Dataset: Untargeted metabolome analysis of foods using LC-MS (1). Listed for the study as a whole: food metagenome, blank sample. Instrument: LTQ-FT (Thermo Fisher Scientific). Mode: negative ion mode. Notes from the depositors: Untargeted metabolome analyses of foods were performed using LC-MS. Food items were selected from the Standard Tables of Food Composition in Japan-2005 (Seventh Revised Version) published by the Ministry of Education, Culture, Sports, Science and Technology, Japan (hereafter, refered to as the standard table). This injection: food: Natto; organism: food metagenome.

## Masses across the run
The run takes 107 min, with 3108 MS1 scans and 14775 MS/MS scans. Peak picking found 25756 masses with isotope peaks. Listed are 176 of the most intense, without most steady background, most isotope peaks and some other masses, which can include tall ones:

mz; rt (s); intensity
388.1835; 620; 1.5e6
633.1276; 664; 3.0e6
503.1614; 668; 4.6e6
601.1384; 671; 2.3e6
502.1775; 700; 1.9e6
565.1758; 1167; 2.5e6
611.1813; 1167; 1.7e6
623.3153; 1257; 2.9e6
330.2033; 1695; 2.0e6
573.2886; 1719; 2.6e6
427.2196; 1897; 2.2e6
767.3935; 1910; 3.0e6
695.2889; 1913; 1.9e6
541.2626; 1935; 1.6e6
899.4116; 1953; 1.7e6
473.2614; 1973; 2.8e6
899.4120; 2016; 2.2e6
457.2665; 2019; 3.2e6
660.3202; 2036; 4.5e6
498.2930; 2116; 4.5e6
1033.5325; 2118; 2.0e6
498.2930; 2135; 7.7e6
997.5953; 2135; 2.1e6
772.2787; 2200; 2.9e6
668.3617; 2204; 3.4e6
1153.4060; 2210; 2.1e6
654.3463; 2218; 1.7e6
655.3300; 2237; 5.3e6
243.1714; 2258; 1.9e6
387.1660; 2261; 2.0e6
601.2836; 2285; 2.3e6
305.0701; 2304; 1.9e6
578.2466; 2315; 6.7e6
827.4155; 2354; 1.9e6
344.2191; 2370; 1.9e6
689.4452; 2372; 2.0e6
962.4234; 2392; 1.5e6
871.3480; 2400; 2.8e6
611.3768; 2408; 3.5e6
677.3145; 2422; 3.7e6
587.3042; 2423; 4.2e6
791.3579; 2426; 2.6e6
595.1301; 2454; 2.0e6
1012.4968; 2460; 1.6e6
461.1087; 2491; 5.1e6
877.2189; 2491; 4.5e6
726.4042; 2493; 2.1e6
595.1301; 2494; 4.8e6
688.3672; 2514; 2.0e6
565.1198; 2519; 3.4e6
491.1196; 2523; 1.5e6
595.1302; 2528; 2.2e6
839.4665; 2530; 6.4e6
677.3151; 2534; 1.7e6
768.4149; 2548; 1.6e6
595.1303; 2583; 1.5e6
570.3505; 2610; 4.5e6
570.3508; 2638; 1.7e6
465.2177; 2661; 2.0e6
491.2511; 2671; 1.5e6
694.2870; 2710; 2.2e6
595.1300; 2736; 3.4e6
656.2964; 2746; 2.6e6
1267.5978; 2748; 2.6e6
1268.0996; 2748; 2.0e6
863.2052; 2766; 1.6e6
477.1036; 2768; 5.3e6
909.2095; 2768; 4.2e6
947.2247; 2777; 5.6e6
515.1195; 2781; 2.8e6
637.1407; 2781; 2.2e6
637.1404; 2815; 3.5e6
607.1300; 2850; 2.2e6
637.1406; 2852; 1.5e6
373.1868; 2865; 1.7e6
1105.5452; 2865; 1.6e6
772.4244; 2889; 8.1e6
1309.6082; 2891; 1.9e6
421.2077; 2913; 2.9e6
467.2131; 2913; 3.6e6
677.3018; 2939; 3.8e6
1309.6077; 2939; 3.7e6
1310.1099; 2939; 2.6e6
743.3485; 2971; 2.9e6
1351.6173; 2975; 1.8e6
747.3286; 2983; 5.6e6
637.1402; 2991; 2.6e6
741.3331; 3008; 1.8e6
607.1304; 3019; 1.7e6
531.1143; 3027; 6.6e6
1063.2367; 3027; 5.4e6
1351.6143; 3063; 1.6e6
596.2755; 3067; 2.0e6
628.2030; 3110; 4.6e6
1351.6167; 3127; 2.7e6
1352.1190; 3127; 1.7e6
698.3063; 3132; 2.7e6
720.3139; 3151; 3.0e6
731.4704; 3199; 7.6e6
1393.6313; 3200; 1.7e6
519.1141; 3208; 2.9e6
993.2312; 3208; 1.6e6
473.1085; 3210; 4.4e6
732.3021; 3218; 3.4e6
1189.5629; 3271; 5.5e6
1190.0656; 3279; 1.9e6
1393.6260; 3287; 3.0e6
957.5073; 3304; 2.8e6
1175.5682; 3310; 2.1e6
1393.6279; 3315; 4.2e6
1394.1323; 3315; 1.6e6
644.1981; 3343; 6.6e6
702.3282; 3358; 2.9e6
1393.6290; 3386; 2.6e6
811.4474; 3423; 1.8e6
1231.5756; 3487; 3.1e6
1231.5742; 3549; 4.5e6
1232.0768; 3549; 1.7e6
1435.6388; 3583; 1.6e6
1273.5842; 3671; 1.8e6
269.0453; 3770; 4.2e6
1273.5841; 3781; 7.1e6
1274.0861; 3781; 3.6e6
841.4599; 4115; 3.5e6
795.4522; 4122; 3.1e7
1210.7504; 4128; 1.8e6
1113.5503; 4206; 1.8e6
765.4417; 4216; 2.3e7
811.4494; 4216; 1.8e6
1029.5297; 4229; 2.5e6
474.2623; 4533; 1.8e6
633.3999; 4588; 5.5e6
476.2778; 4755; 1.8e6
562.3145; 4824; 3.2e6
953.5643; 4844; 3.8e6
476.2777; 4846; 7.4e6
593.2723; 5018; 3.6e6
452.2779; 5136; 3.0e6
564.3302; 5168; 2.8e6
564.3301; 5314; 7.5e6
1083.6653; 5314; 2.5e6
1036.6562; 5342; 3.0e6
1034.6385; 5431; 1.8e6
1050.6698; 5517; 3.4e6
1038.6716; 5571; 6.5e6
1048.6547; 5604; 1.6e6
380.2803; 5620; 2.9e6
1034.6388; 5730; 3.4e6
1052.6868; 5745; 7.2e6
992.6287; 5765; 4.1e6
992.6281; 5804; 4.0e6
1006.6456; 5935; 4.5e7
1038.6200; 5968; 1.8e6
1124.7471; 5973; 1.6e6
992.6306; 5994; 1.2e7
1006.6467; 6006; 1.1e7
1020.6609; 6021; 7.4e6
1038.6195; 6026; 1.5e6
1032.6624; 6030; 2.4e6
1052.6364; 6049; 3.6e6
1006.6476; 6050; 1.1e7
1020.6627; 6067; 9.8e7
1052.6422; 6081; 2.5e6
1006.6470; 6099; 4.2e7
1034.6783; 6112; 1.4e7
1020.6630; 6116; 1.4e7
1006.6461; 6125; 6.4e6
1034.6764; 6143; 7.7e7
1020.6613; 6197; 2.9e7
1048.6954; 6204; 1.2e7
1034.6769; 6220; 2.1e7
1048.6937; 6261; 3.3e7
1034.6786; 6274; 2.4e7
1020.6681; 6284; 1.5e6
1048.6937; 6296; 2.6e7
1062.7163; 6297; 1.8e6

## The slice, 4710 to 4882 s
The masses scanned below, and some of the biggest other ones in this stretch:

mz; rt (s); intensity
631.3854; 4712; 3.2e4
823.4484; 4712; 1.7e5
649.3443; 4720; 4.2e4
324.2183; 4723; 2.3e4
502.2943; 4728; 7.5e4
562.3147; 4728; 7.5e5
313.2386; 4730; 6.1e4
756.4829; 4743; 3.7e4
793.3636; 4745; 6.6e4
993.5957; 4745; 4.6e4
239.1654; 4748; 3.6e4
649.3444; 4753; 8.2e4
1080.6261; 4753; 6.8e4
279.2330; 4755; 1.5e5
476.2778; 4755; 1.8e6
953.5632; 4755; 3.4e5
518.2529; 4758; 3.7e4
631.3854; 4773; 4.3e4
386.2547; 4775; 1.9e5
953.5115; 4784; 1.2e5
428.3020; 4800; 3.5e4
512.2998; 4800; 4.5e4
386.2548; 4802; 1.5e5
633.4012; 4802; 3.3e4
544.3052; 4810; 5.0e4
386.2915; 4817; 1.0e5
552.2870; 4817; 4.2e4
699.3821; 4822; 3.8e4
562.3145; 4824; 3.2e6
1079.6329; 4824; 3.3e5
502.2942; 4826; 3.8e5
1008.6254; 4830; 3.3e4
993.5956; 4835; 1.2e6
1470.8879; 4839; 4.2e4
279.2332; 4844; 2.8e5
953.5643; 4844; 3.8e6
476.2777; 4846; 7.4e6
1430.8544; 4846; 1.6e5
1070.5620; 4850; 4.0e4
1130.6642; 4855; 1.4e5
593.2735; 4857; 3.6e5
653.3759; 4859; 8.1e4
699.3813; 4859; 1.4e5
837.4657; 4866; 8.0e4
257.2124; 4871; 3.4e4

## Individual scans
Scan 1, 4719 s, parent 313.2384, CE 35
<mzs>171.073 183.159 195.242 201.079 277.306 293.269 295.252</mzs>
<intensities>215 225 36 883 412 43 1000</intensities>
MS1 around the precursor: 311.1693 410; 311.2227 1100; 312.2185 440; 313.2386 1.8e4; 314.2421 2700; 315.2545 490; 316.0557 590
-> Tentative composition C18H33O4-. A better scan would help confirm this. Much of the strong signal is not assigned to this ion.

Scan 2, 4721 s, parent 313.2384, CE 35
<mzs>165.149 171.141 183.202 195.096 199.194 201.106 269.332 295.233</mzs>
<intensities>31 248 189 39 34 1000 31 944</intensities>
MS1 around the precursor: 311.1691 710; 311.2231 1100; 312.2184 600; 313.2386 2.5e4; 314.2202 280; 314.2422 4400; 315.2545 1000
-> Tentative composition C18H33O4-. Much of the strong signal is not assigned to this ion.

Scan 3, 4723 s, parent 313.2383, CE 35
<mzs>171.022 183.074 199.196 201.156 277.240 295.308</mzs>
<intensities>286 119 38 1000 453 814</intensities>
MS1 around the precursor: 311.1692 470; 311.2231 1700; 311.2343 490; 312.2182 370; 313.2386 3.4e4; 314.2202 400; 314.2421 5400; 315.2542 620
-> Tentative composition C18H33O4-. A better scan would help confirm this. Much of the strong signal is not assigned to this ion.

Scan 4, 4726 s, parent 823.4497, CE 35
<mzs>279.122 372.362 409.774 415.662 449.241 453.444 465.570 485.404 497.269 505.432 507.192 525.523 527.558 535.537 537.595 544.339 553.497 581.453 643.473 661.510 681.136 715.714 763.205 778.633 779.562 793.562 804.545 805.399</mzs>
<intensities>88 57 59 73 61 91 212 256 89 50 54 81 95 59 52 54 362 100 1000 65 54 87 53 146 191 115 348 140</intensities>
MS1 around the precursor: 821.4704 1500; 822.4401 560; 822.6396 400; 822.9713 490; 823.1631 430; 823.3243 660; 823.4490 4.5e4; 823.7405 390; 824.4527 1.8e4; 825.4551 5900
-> Tentative composition C43H67O15-. Much of the strong signal is not assigned to this ion.

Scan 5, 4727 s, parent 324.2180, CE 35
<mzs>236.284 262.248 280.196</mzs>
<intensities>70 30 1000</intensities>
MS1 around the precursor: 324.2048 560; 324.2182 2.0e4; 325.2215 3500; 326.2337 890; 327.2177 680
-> Tentative composition C18H30NO4-. Much of the strong signal is not assigned to this ion.

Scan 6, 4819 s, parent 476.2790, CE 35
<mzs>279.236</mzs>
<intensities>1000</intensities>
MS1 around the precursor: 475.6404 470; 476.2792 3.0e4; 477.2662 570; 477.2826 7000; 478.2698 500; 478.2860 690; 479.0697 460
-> Tentative composition C23H43NO7P-.

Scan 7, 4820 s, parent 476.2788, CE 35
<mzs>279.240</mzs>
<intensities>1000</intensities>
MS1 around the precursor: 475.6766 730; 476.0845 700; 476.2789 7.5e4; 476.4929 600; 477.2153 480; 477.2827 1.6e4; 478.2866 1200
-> Tentative composition C23H43NO7P-. A better scan would help confirm this.

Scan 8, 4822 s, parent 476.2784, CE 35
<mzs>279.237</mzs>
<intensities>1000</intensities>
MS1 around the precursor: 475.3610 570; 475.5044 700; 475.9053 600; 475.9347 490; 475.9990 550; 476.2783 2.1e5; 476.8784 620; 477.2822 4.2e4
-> Tentative composition C23H43NO7P-. A better scan would help confirm this.

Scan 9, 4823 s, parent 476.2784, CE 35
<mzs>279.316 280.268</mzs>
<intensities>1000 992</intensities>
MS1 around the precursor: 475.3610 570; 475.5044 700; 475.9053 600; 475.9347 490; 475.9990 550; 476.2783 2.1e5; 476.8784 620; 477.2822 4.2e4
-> Tentative composition C23H43NO7P-. A better scan would help confirm this.

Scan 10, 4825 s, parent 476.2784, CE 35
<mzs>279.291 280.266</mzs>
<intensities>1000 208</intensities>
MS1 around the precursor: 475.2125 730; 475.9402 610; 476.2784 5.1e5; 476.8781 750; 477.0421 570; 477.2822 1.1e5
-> Tentatively the lipid LPE 18:2 (C23H44NO7P, [M-H]-). A better scan would help confirm this. Estimated probability 0.66.
Assigned peaks:
- 280.266 C18H34NO- (loss of C5H9O6P)

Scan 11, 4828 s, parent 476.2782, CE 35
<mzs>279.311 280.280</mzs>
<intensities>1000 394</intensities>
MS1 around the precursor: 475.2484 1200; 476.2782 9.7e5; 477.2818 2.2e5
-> Tentative composition C23H43NO7P-. A better scan would help confirm this. Much of the strong signal is not assigned to this ion.

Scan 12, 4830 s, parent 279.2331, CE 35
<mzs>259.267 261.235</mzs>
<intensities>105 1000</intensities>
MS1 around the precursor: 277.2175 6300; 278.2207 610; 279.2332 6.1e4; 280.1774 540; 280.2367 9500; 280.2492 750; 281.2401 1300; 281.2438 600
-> Composition C18H31O2-; not identified further. A better scan would help confirm this. Much of the strong signal is not assigned to this ion.

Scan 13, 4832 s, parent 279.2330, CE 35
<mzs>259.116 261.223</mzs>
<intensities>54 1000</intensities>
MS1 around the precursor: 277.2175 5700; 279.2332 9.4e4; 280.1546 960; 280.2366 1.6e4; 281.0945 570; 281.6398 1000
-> C18H31O2-; most likely C18H32O2 as [M-H]-. No structure assigned. Estimated probability 0.70.
Assigned peaks:
- 261.223 C18H29O- (loss of H2O)

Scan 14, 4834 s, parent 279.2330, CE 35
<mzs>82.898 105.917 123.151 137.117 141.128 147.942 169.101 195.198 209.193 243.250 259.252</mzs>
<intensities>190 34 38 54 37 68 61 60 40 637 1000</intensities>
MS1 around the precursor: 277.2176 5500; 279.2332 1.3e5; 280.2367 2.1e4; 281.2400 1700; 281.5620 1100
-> Composition C18H31O2-; not identified further. A better scan would help confirm this. Much of the strong signal is not assigned to this ion.

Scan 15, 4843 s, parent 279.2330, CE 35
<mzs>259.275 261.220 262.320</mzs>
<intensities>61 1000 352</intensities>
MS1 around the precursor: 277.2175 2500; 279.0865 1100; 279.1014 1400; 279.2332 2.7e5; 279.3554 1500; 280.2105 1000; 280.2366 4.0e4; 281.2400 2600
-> Composition C18H31O2-; not identified further. A better scan would help confirm this. Estimated probability 0.94.
Assigned peaks:
- 261.220 C18H29O- (loss of H2O)

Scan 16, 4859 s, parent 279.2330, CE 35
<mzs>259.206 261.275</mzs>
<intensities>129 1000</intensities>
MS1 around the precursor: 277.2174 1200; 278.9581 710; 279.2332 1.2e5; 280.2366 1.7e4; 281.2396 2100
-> Tentative composition C18H31O2-. Much of the strong signal is not assigned to this ion.

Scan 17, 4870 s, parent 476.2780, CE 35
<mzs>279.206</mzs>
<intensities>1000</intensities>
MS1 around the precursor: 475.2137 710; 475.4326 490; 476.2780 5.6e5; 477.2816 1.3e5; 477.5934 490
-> Tentative composition C23H43NO7P-. A better scan would help confirm this.

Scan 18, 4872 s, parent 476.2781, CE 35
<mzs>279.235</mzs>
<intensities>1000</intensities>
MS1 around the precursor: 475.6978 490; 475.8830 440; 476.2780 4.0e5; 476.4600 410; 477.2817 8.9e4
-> Tentatively the lipid LPE 18:2 (C23H44NO7P, [M-H]-). A better scan would help confirm this. Estimated probability 0.67.
Assigned peaks:
- 279.235 C18H31O2- (loss of C5H12NO5P)

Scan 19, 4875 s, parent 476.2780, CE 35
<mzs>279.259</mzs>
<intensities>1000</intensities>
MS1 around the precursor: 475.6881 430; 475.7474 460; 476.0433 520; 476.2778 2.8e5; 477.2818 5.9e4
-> Tentatively the lipid LPE 18:2 (C23H44NO7P, [M-H]-). A better scan would help confirm this. Estimated probability 0.67.

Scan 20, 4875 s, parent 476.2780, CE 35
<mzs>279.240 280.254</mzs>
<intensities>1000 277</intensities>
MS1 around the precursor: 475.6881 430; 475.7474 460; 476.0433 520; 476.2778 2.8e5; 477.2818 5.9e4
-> Tentative composition C23H43NO7P-. A better scan would help confirm this.

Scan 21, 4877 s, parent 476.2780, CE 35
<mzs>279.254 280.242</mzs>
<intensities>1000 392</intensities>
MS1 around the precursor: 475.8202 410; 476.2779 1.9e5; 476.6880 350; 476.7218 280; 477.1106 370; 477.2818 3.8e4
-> Tentatively the lipid LPE 18:2 (C23H44NO7P, [M-H]-). A better scan would help confirm this. Estimated probability 0.67.

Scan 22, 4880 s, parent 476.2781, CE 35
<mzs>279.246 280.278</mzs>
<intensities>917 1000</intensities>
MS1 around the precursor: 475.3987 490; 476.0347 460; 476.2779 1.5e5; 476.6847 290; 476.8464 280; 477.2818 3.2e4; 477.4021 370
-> Tentatively the lipid LPE 18:2 (C23H44NO7P, [M-H]-). A better scan would help confirm this. Estimated probability 0.67.

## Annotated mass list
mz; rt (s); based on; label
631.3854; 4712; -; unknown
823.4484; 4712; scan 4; tentatively C43H67O15- (the spectrum may be mixed)
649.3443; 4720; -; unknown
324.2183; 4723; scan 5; tentatively C18H30NO4- (the spectrum may be mixed)
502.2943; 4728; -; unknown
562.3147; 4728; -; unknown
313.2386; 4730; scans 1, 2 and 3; tentatively C18H33O4- (the spectrum may be mixed)
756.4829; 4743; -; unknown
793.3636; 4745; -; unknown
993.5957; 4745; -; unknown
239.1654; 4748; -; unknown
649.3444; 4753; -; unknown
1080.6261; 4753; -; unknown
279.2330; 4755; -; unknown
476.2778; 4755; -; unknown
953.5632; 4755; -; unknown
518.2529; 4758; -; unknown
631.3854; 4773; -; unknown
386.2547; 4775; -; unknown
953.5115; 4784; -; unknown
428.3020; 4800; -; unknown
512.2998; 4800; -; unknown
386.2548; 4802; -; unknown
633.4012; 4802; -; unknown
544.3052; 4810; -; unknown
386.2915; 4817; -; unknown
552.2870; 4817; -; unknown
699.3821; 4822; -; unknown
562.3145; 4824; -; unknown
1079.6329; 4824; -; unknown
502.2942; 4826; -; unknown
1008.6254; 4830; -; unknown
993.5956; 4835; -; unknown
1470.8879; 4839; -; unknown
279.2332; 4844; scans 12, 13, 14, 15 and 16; probably C18H32O2 [M-H]-
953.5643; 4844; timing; probably [2M-H]- of the molecule that gives 476.2777 (tentatively LPE 18:2)
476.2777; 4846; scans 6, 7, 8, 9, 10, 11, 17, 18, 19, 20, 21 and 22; tentatively LPE 18:2, C23H44NO7P [M-H]-
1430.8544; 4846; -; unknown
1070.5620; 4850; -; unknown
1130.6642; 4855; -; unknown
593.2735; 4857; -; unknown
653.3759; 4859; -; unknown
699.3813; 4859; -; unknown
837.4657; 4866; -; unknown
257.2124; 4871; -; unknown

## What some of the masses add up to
- At 4846 s, 2 masses probably come from one molecule, tentatively LPE 18:2 (C23H44NO7P): 476.2777 [M-H]- and 953.5643 [2M-H]-.